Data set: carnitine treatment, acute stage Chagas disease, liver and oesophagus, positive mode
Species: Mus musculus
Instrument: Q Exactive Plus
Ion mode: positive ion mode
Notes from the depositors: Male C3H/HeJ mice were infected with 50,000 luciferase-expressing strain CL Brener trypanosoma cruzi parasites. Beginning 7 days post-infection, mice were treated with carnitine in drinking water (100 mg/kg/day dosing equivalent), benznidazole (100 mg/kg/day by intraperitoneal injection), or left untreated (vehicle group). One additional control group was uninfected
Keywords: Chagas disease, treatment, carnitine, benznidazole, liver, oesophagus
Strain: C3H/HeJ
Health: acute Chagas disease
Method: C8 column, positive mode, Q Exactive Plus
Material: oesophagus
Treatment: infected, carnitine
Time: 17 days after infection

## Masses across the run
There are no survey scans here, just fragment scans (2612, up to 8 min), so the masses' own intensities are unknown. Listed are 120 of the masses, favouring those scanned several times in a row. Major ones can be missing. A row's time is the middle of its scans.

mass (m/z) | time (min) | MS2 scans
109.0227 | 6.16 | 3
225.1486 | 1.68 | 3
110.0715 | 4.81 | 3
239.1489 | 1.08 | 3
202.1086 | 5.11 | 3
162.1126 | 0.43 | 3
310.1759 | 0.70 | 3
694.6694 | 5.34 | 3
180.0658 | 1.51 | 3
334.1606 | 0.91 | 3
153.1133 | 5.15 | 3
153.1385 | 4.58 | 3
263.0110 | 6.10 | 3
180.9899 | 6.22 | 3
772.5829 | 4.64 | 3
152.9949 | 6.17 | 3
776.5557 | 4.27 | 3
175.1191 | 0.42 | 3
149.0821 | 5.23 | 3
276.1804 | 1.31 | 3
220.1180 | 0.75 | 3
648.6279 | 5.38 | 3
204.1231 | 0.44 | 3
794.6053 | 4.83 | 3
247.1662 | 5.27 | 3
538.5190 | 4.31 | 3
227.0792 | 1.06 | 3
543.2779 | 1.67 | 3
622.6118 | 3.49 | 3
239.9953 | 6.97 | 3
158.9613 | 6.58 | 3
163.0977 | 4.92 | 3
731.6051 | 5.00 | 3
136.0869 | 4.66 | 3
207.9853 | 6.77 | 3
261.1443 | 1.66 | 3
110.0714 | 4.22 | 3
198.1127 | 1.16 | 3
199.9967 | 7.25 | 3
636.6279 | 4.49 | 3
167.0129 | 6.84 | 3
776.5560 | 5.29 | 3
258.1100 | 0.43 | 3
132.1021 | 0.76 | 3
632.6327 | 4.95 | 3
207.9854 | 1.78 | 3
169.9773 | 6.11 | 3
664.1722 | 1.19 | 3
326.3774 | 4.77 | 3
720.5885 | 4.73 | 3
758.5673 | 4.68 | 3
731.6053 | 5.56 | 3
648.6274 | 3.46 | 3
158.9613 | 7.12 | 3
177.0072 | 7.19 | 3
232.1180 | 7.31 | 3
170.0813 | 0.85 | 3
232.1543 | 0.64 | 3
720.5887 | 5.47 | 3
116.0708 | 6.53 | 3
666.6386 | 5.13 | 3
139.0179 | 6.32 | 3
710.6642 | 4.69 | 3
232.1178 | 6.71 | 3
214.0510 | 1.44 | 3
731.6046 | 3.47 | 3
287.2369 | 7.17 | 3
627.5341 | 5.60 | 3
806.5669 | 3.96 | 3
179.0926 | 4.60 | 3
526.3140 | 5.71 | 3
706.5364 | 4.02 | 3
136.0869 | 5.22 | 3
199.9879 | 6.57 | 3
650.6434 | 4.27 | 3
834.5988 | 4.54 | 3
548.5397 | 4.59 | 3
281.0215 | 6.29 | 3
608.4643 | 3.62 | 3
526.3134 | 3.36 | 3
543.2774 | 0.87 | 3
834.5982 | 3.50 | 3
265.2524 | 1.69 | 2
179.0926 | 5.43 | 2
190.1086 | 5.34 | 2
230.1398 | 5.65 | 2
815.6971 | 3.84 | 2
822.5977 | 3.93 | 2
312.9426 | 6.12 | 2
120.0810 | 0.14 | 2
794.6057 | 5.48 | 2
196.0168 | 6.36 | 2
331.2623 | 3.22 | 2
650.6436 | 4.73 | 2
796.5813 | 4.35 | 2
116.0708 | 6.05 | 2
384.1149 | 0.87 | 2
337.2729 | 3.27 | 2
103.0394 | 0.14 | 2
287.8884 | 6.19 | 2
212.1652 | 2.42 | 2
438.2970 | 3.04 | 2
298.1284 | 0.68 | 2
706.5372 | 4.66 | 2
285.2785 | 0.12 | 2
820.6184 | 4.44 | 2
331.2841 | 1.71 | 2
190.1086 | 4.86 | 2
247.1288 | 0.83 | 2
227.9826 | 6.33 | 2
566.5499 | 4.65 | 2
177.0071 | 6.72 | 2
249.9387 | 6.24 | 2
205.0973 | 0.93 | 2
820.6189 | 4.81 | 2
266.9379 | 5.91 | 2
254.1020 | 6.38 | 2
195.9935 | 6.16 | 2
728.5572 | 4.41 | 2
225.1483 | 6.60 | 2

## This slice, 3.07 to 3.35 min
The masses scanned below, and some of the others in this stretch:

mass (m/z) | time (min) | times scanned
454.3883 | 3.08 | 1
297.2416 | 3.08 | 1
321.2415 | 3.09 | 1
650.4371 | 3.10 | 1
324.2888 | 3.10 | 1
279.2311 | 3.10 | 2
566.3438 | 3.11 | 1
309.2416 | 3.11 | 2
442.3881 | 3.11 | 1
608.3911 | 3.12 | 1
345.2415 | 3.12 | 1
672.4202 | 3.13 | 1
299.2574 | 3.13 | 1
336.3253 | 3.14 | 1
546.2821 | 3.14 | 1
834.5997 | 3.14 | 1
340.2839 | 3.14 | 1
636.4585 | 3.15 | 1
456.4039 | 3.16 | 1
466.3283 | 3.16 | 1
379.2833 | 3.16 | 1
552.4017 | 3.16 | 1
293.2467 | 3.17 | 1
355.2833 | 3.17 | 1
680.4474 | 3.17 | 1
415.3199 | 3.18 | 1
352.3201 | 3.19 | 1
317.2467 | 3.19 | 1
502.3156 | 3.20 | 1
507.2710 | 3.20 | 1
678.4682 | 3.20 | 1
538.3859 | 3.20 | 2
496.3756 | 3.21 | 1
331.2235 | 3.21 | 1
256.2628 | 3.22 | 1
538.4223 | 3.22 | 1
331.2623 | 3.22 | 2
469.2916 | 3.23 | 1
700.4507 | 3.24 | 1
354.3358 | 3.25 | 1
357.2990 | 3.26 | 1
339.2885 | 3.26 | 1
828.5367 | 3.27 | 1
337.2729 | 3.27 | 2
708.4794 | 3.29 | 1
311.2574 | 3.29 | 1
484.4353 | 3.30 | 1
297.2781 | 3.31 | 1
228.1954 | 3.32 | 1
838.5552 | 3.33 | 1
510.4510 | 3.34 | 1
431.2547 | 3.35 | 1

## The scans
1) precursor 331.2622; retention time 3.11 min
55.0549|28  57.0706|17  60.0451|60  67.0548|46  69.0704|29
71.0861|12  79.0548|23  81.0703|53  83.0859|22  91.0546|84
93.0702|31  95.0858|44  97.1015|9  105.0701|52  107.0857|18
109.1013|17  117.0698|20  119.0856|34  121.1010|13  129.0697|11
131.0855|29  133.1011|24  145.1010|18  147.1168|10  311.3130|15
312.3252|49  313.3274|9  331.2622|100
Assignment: The ion is C22H35O2+.
Peak formulas, by exact mass:
- 55.0549 C4H7+
- 57.0706 C4H9+
- 67.0548 C5H7+
- 69.0704 C5H9+
- 71.0861 C5H11+
- 79.0548 C6H7+
- 81.0703 C6H9+
- 83.0859 C6H11+
- 91.0546 C7H7+
- 93.0702 C7H9+
- 95.0858 C7H11+
- 97.1015 C7H13+
- 105.0701 C8H9+
- 107.0857 C8H11+
- 109.1013 C8H13+
- 117.0698 C9H9+
- 119.0856 C9H11+
- 121.1010 C9H13+
- 129.0697 C10H9+
- 131.0855 C10H11+
- 133.1011 C10H13+
- 145.1010 C11H13+
- 147.1168 C11H15+
- 331.2622 precursor
Possible structures for C22H34O2 [M+H]+ (probability):
- 6% 10-[5]-ladderane-decanoic acid, O=C(O)CCCCCCCCCC1CC2C1C1C3C4CCC4C3C21
- 94% other

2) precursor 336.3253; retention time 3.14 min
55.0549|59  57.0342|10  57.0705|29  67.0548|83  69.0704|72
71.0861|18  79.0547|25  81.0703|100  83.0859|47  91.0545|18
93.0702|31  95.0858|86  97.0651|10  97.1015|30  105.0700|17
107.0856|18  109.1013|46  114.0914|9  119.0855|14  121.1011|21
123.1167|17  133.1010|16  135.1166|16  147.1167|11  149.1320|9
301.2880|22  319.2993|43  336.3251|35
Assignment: The ion is C22H42NO+.
Peak formulas, by exact mass:
- 55.0549 C4H7+
- 57.0342 C3H5O+
- 57.0705 C4H9+
- 67.0548 C5H7+
- 69.0704 C5H9+
- 71.0861 C5H11+
- 79.0547 C6H7+
- 81.0703 C6H9+
- 83.0859 C6H11+
- 91.0545 C7H7+
- 93.0702 C7H9+
- 95.0858 C7H11+
- 97.0651 C6H9O+
- 97.1015 C7H13+
- 105.0700 C8H9+
- 107.0856 C8H11+
- 109.1013 C8H13+
- 114.0914 C6H12NO+
- 119.0855 C9H11+
- 121.1011 C9H13+
- 123.1167 C9H15+
- 133.1010 C10H13+
- 135.1166 C10H15+
- 147.1167 C11H15+
- 149.1320 C11H17+
- 301.2880 C22H37+
- 319.2993 C22H39O+
- 336.3251 precursor

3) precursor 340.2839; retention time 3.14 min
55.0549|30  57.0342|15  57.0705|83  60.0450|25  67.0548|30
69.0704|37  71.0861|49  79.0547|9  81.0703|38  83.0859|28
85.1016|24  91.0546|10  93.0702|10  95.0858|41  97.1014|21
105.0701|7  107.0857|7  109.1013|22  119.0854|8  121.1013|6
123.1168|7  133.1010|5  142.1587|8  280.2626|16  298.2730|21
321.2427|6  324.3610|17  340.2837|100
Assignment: The ion is C20H38NO3+.
Peak formulas, by exact mass:
- 55.0549 C4H7+
- 57.0342 C3H5O+
- 57.0705 C4H9+
- 60.0450 C2H6NO+
- 67.0548 C5H7+
- 69.0704 C5H9+
- 71.0861 C5H11+
- 79.0547 C6H7+
- 81.0703 C6H9+
- 83.0859 C6H11+
- 85.1016 C6H13+
- 91.0546 C7H7+
- 93.0702 C7H9+
- 95.0858 C7H11+
- 97.1014 C7H13+
- 105.0701 C8H9+
- 107.0857 C8H11+
- 109.1013 C8H13+
- 119.0854 C9H11+
- 121.1013 C9H13+
- 123.1168 C9H15+
- 133.1010 C10H13+
- 142.1587 C9H20N+
- 280.2626 C18H34NO+
- 298.2730 C18H36NO2+
- 340.2837 precursor

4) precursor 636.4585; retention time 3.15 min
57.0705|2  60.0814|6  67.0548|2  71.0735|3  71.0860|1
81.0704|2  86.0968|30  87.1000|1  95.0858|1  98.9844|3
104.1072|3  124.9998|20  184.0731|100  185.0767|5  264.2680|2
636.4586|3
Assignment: PC 25:0, C33H66NO8P, [M+H]+; phosphatidylcholine by its class-specific fragments.
Peak formulas, by exact mass:
- 60.0814 C3H10N+
- 86.0968 C5H12N+
- 124.9998 C2H6O4P+
- 184.0731 C5H15NO4P+
- 636.4586 precursor

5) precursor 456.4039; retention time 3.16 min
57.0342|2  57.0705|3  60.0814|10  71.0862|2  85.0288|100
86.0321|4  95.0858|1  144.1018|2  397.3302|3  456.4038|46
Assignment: [M+H]+ of CAR 20:0, C27H53NO4 (rule-based lipid annotation).
Peak formulas, by exact mass:
- 60.0814 C3H10N+
- 85.0288 C4H5O2+
- 456.4038 precursor

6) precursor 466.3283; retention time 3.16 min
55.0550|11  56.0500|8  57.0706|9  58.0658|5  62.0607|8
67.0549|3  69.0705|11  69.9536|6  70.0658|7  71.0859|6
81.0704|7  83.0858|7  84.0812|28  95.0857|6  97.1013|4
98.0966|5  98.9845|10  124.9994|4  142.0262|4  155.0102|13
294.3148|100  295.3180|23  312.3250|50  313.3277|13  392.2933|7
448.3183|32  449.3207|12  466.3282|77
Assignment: Likely formula C23H48NO6P ([M+H]+, ion C23H49NO6P+).
Peak formulas, by exact mass:
- 55.0550 C4H7+
- 56.0500 C3H6N+
- 57.0706 C4H9+
- 58.0658 C3H8N+
- 62.0607 C2H8NO+
- 69.0705 C5H9+
- 70.0658 C4H8N+
- 71.0859 C5H11+
- 81.0704 C6H9+
- 83.0858 C6H11+
- 84.0812 C5H10N+
- 95.0857 C7H11+
- 97.1013 C7H13+
- 98.0966 C6H12N+
- 98.9845 H4O4P+
- 155.0102 C3H8O5P+
- 294.3148 C20H40N+
- 312.3250 C20H42NO+
- 392.2933 C20H43NO4P+
- 448.3183 C23H47NO5P+
- 466.3282 precursor

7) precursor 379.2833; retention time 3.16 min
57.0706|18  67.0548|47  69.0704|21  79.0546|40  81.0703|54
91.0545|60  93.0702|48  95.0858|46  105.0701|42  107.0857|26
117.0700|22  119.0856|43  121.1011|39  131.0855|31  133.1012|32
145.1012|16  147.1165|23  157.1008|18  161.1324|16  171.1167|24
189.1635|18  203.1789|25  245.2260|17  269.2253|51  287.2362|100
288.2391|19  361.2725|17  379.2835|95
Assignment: The ion is C23H39O4+.
Peak formulas, by exact mass:
- 57.0706 C4H9+
- 67.0548 C5H7+
- 69.0704 C5H9+
- 79.0546 C6H7+
- 81.0703 C6H9+
- 91.0545 C7H7+
- 93.0702 C7H9+
- 95.0858 C7H11+
- 105.0701 C8H9+
- 107.0857 C8H11+
- 117.0700 C9H9+
- 119.0856 C9H11+
- 121.1011 C9H13+
- 131.0855 C10H11+
- 133.1012 C10H13+
- 145.1012 C11H13+
- 147.1165 C11H15+
- 157.1008 C12H13+
- 161.1324 C12H17+
- 171.1167 C13H15+
- 189.1635 C14H21+
- 203.1789 C15H23+
- 245.2260 C18H29+
- 287.2362 C20H31O+
- 361.2725 C23H37O3+
- 379.2835 precursor

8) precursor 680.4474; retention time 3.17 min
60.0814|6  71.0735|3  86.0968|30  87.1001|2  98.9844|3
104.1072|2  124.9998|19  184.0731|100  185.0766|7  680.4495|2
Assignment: The ion is C34H67NO10P+.
Peak formulas, by exact mass:
- 60.0814 C3H10N+
- 86.0968 C5H12N+
- 124.9998 C2H6O4P+
- 184.0731 C5H15NO4P+
- 680.4495 precursor

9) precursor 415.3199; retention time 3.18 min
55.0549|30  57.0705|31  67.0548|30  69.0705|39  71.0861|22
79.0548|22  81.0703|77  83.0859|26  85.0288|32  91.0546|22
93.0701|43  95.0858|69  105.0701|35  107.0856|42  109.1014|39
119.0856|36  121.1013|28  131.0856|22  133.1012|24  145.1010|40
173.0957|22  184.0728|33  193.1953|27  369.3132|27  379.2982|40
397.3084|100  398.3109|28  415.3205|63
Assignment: By mass alone: 145.1010 C11H13+, 133.1012 C10H13+, 131.0856 C10H11+, 121.1013 C9H13+, 119.0856 C9H11+, 109.1014 C8H13+, 107.0856 C8H11+, 105.0701 C8H9+, 95.0858 C7H11+, 93.0701 C7H9+, 91.0546 C7H7+, 85.0288 C4H5O2+, 83.0859 C6H11+, 81.0703 C6H9+, 79.0548 C6H7+, 71.0861 C5H11+, 69.0705 C5H9+, 67.0548 C5H7+, 57.0705 C4H9+, 55.0549 C4H7+. Possible markers: 91.0546 (benzyl or tropylium).

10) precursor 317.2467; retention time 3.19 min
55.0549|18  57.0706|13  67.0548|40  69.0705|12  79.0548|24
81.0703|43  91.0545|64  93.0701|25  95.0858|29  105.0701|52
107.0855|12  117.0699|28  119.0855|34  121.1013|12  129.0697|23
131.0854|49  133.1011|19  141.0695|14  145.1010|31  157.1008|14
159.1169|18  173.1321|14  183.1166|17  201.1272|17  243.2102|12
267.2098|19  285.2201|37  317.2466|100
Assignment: The ion is C21H33O2+.
Peak formulas, by exact mass:
- 55.0549 C4H7+
- 57.0706 C4H9+
- 67.0548 C5H7+
- 69.0705 C5H9+
- 79.0548 C6H7+
- 81.0703 C6H9+
- 91.0545 C7H7+
- 93.0701 C7H9+
- 95.0858 C7H11+
- 105.0701 C8H9+
- 107.0855 C8H11+
- 117.0699 C9H9+
- 119.0855 C9H11+
- 121.1013 C9H13+
- 129.0697 C10H9+
- 131.0854 C10H11+
- 133.1011 C10H13+
- 141.0695 C11H9+
- 145.1010 C11H13+
- 157.1008 C12H13+
- 159.1169 C12H15+
- 173.1321 C13H17+
- 201.1272 C14H17O+
- 243.2102 C18H27+
- 267.2098 C20H27+
- 317.2466 precursor

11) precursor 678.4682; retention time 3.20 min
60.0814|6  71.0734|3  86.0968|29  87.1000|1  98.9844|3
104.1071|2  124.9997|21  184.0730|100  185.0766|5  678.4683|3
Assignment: The ion is C35H69NO9P+.
Peak formulas, by exact mass:
- 60.0814 C3H10N+
- 86.0968 C5H12N+
- 124.9997 C2H6O4P+
- 184.0730 C5H15NO4P+
- 678.4683 precursor

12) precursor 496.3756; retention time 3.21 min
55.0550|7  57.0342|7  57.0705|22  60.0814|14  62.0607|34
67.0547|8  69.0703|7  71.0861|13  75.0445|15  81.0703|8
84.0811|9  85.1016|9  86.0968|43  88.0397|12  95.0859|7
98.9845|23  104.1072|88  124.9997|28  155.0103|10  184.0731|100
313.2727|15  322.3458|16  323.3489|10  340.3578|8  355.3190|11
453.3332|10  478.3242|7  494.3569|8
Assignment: A weak lead: LPC O-17:0, C25H54NO6P, [M+H]+.
Peak formulas, by exact mass:
- 55.0550 C4H7+
- 57.0342 C3H5O+
- 57.0705 C4H9+
- 60.0814 C3H10N+
- 62.0607 C2H8NO+
- 67.0547 C5H7+
- 69.0703 C5H9+
- 71.0861 C5H11+
- 75.0445 C3H7O2+
- 81.0703 C6H9+
- 84.0811 C5H10N+
- 85.1016 C6H13+
- 86.0968 C5H12N+
- 88.0397 C3H6NO2+
- 95.0859 C7H11+
- 98.9845 H4O4P+
- 104.1072 C5H14NO+
- 124.9997 C2H6O4P+
- 155.0103 C3H8O5P+
- 184.0731 C5H15NO4P+
- 313.2727 C19H37O3+
- 322.3458 C22H44N+
- 340.3578 C22H46NO+
- 453.3332 C23H50O6P+

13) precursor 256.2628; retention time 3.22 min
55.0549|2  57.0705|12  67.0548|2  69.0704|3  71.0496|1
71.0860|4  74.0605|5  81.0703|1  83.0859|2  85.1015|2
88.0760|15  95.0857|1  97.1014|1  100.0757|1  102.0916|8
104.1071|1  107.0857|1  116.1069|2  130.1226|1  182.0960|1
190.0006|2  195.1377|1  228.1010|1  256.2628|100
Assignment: Neutral formula C16H33NO ([M+H]+); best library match Palmitamide, SMILES CCCCCCCCCCCCCCCC(N)=O. Shorthand FA 16:0 amide. Chain isomers are possible.
Peak formulas, by exact mass:
- 55.0549 C4H7+
- 57.0705 C4H9+
- 67.0548 C5H7+
- 69.0704 C5H9+
- 71.0496 C4H7O+
- 71.0860 C5H11+
- 74.0605 C3H8NO+
- 81.0703 C6H9+
- 83.0859 C6H11+
- 85.1015 C6H13+
- 88.0760 C4H10NO+
- 95.0857 C7H11+
- 97.1014 C7H13+
- 100.0757 C5H10NO+
- 102.0916 C5H12NO+
- 116.1069 C6H14NO+
- 130.1226 C7H16NO+
- 256.2628 precursor

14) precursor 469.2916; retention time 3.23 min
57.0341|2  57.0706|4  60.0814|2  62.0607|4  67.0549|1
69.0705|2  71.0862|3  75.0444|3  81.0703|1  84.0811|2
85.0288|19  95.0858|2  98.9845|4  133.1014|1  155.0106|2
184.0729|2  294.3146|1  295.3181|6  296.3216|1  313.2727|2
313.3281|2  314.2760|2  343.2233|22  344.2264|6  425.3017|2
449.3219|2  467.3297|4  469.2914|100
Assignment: The ion is C27H42NaO5+. Another ion of the same compound would help confirm this.
Peak formulas, by exact mass:
- 57.0341 C3H5O+
- 57.0706 C4H9+
- 69.0705 C5H9+
- 71.0862 C5H11+
- 75.0444 C3H7O2+
- 85.0288 C4H5O2+
- 95.0858 C7H11+
- 313.2727 C19H37O3+
- 343.2233 C20H32NaO3+
- 425.3017 C26H42NaO3+
- 469.2914 precursor

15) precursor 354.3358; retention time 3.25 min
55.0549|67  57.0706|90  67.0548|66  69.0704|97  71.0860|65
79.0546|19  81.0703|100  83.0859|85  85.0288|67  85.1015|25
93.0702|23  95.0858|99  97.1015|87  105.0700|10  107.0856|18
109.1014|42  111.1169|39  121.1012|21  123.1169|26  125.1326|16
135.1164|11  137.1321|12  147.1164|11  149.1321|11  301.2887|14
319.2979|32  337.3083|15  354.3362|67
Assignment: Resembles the [M+H]+ spectrum of FA 22:1 amide (m/z 338.3417); the precursor differs by +O. (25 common, 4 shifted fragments) That gives C22H43NO2 ([M+H]+). Treat the relationship as a lead only.
Peak formulas, by exact mass:
- 55.0549 C4H7+
- 57.0706 C4H9+
- 67.0548 C5H7+
- 69.0704 C5H9+
- 71.0860 C5H11+
- 79.0546 C6H7+
- 81.0703 C6H9+
- 83.0859 C6H11+
- 85.1015 C6H13+
- 93.0702 C7H9+
- 95.0858 C7H11+
- 97.1015 C7H13+
- 107.0856 C8H11+
- 109.1014 C8H13+
- 111.1169 C8H15+
- 121.1012 C9H13+
- 123.1169 C9H15+
- 125.1326 C9H17+
- 135.1164 C10H15+
- 137.1321 C10H17+
- 149.1321 C11H17+
- 354.3362 precursor

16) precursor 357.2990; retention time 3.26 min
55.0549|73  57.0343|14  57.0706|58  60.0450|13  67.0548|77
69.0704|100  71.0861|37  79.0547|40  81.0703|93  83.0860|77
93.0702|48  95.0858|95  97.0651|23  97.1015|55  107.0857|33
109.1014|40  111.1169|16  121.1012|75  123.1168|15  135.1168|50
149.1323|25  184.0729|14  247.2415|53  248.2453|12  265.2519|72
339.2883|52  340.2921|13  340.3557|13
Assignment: Lipid MG 18:1 (C21H40O4, [M+H]+); chains and positions are not fixed.
Peak formulas, by exact mass:
- 55.0549 C4H7+
- 57.0343 C3H5O+
- 57.0706 C4H9+
- 67.0548 C5H7+
- 69.0704 C5H9+
- 71.0861 C5H11+
- 79.0547 C6H7+
- 81.0703 C6H9+
- 83.0860 C6H11+
- 93.0702 C7H9+
- 95.0858 C7H11+
- 97.0651 C6H9O+
- 97.1015 C7H13+
- 107.0857 C8H11+
- 109.1014 C8H13+
- 111.1169 C8H15+
- 121.1012 C9H13+
- 123.1168 C9H15+
- 135.1168 C10H15+
- 149.1323 C11H17+
- 247.2415 C18H31+
- 265.2519 C18H33O+
- 339.2883 C21H39O3+

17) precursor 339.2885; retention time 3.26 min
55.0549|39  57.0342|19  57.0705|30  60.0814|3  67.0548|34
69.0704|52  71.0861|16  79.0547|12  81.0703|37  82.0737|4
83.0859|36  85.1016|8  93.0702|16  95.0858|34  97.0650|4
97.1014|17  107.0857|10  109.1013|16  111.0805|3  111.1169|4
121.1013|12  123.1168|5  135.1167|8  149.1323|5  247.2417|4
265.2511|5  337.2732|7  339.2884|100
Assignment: Comes out with scan 16, and together they fit one molecule, C21H40O4, as [M+H]+ there and [M+H-H2O]+ here. That would make the ion C21H39O3+.
Peak formulas, by exact mass:
- 55.0549 C4H7+
- 57.0342 C3H5O+
- 57.0705 C4H9+
- 67.0548 C5H7+
- 69.0704 C5H9+
- 71.0861 C5H11+
- 79.0547 C6H7+
- 81.0703 C6H9+
- 83.0859 C6H11+
- 85.1016 C6H13+
- 93.0702 C7H9+
- 95.0858 C7H11+
- 97.0650 C6H9O+
- 97.1014 C7H13+
- 107.0857 C8H11+
- 109.1013 C8H13+
- 111.0805 C7H11O+
- 111.1169 C8H15+
- 121.1013 C9H13+
- 123.1168 C9H15+
- 135.1167 C10H15+
- 149.1323 C11H17+
- 247.2417 C18H31+
- 339.2884 precursor

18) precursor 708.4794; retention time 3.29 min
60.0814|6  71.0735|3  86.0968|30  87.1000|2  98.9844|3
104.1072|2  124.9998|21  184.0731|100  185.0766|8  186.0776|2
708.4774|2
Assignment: The ion is C36H71NO10P+.
Peak formulas, by exact mass:
- 60.0814 C3H10N+
- 86.0968 C5H12N+
- 124.9998 C2H6O4P+
- 184.0731 C5H15NO4P+
- 708.4774 precursor

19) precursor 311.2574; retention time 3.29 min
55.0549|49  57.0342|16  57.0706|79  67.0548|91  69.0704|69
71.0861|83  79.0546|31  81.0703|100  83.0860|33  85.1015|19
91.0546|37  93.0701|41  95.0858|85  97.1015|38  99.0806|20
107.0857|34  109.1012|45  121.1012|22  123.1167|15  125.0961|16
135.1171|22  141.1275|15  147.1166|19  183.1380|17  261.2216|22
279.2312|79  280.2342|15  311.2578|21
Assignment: The ion is C19H35O3+. May be an in-source fragment.
Peak formulas, by exact mass:
- 55.0549 C4H7+
- 57.0342 C3H5O+
- 57.0706 C4H9+
- 67.0548 C5H7+
- 69.0704 C5H9+
- 71.0861 C5H11+
- 79.0546 C6H7+
- 81.0703 C6H9+
- 83.0860 C6H11+
- 85.1015 C6H13+
- 91.0546 C7H7+
- 93.0701 C7H9+
- 95.0858 C7H11+
- 97.1015 C7H13+
- 99.0806 C6H11O+
- 107.0857 C8H11+
- 109.1012 C8H13+
- 121.1012 C9H13+
- 123.1167 C9H15+
- 125.0961 C8H13O+
- 135.1171 C10H15+
- 141.1275 C9H17O+
- 147.1166 C11H15+
- 183.1380 C11H19O2+
- 261.2216 C18H29O+
- 279.2312 C18H31O2+
- 311.2578 precursor

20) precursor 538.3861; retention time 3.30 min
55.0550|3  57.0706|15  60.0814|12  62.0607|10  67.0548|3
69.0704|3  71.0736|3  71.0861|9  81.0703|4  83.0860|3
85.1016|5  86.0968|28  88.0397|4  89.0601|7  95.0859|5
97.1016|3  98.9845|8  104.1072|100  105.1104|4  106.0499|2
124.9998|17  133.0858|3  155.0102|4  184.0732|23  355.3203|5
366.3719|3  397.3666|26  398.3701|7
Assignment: The ion is C27H57NO7P+. Class: Glycerophospholipids.
Peak formulas, by exact mass:
- 57.0706 C4H9+
- 60.0814 C3H10N+
- 62.0607 C2H8NO+
- 71.0861 C5H11+
- 85.1016 C6H13+
- 86.0968 C5H12N+
- 88.0397 C3H6NO2+
- 95.0859 C7H11+
- 98.9845 H4O4P+
- 104.1072 C5H14NO+
- 124.9998 C2H6O4P+
- 155.0102 C3H8O5P+
- 184.0732 C5H15NO4P+
- 355.3203 C22H43O3+
- 397.3666 C25H49O3+

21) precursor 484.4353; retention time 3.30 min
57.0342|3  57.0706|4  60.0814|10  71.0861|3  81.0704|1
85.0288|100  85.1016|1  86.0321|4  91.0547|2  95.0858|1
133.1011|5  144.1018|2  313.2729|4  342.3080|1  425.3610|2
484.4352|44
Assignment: CAR 22:0, C29H57NO4, [M+H]+; acylcarnitine by its class-specific fragments.
Peak formulas, by exact mass:
- 60.0814 C3H10N+
- 85.0288 C4H5O2+
- 133.1011 C10H13+
- 313.2729 C19H37O3+
- 484.4352 precursor

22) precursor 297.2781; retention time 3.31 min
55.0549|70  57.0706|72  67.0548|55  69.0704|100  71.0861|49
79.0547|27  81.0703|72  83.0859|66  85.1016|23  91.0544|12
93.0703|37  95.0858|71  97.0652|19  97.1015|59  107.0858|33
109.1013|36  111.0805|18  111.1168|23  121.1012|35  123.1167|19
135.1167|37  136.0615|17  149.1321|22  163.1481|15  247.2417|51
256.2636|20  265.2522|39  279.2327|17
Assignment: The ion is C19H37O2+. Class: Fatty Acyls. May be an in-source fragment.
Peak formulas, by exact mass:
- 55.0549 C4H7+
- 57.0706 C4H9+
- 67.0548 C5H7+
- 69.0704 C5H9+
- 71.0861 C5H11+
- 79.0547 C6H7+
- 81.0703 C6H9+
- 83.0859 C6H11+
- 85.1016 C6H13+
- 91.0544 C7H7+
- 93.0703 C7H9+
- 95.0858 C7H11+
- 97.0652 C6H9O+
- 97.1015 C7H13+
- 107.0858 C8H11+
- 109.1013 C8H13+
- 111.0805 C7H11O+
- 111.1168 C8H15+
- 121.1012 C9H13+
- 123.1167 C9H15+
- 135.1167 C10H15+
- 149.1321 C11H17+
- 163.1481 C12H19+
- 247.2417 C18H31+
- 265.2522 C18H33O+

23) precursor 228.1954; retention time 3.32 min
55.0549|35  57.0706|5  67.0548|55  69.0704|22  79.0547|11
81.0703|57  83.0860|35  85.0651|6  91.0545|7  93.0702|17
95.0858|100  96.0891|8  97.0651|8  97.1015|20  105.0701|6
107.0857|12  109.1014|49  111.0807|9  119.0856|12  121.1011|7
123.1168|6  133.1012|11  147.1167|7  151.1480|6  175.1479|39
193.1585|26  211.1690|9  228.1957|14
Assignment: The ion is C13H26NO2+.
Peak formulas, by exact mass:
- 55.0549 C4H7+
- 57.0706 C4H9+
- 67.0548 C5H7+
- 69.0704 C5H9+
- 79.0547 C6H7+
- 81.0703 C6H9+
- 83.0860 C6H11+
- 85.0651 C5H9O+
- 91.0545 C7H7+
- 93.0702 C7H9+
- 95.0858 C7H11+
- 97.0651 C6H9O+
- 97.1015 C7H13+
- 105.0701 C8H9+
- 107.0857 C8H11+
- 109.1014 C8H13+
- 111.0807 C7H11O+
- 119.0856 C9H11+
- 121.1011 C9H13+
- 123.1168 C9H15+
- 133.1012 C10H13+
- 147.1167 C11H15+
- 151.1480 C11H19+
- 175.1479 C13H19+
- 193.1585 C13H21O+
- 211.1690 C13H23O2+
- 228.1957 precursor

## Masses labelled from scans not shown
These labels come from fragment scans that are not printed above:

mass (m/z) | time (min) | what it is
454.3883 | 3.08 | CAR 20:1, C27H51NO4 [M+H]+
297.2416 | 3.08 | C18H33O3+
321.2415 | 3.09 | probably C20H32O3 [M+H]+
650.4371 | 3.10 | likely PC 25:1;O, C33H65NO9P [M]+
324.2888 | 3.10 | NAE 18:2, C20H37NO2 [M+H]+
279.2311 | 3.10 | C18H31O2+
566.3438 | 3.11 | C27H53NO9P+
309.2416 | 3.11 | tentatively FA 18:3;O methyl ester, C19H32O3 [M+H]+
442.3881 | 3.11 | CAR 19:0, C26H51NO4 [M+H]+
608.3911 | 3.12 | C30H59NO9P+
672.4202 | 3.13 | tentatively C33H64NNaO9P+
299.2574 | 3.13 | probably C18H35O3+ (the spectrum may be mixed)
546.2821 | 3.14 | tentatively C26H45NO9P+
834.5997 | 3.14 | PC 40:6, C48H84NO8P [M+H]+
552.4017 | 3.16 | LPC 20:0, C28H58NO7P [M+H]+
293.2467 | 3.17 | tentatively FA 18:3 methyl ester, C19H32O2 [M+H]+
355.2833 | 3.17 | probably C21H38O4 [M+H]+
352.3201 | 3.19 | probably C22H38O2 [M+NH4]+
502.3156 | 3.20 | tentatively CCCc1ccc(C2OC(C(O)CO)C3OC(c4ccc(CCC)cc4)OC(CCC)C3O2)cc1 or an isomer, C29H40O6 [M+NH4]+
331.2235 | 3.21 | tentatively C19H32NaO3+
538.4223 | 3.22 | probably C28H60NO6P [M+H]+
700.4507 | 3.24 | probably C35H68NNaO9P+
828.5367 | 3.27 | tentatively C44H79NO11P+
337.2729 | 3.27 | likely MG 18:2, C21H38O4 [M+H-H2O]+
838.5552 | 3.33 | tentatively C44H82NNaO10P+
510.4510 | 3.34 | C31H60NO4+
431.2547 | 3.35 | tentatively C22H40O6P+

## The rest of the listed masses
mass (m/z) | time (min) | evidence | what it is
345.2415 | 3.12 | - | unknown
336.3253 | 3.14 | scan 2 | C22H42NO+
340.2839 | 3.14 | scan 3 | C20H38NO3+
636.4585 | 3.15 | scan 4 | PC 25:0, C33H66NO8P [M+H]+
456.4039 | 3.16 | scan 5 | CAR 20:0, C27H53NO4 [M+H]+
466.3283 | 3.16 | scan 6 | probably C23H48NO6P [M+H]+
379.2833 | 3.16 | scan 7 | C23H39O4+
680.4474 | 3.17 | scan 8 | C34H67NO10P+
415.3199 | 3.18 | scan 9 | unknown
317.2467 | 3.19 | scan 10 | C21H33O2+
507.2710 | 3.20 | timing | probably [M+Na]+ of the molecule that gives 502.3156 (C29H40O6)
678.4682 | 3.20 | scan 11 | C35H69NO9P+
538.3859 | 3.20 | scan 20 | C27H57NO7P+
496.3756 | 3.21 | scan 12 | tentatively LPC O-17:0, C25H54NO6P [M+H]+
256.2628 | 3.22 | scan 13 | putatively Palmitamide or an isomer, C16H33NO [M+H]+, usually a lab contaminant
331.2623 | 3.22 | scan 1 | C22H35O2+
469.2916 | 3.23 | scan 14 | probably C27H42NaO5+
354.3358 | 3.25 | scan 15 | probably C22H43NO2 [M+H]+
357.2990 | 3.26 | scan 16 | MG 18:1, C21H40O4 [M+H]+
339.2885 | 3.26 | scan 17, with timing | probably [M+H-H2O]+ of the molecule that gives 357.2990 (MG 18:1)
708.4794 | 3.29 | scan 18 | C36H71NO10P+
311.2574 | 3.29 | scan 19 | C19H35O3+
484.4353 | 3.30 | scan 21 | CAR 22:0, C29H57NO4 [M+H]+
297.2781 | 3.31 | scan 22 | C19H37O2+
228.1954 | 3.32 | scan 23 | C13H26NO2+

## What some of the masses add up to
- At 3.20 min, 2 masses probably come from one molecule, tentatively CCCc1ccc(C2OC(C(O)CO)C3OC(c4ccc(CCC)cc4)OC(CCC)C3O2)cc1 or an isomer (C29H40O6): 502.3156 [M+NH4]+ and 507.2710 [M+Na]+.
- At 3.26 min, 2 masses probably come from one molecule, MG 18:1 (C21H40O4): 357.2990 [M+H]+ and 339.2885 [M+H-H2O]+.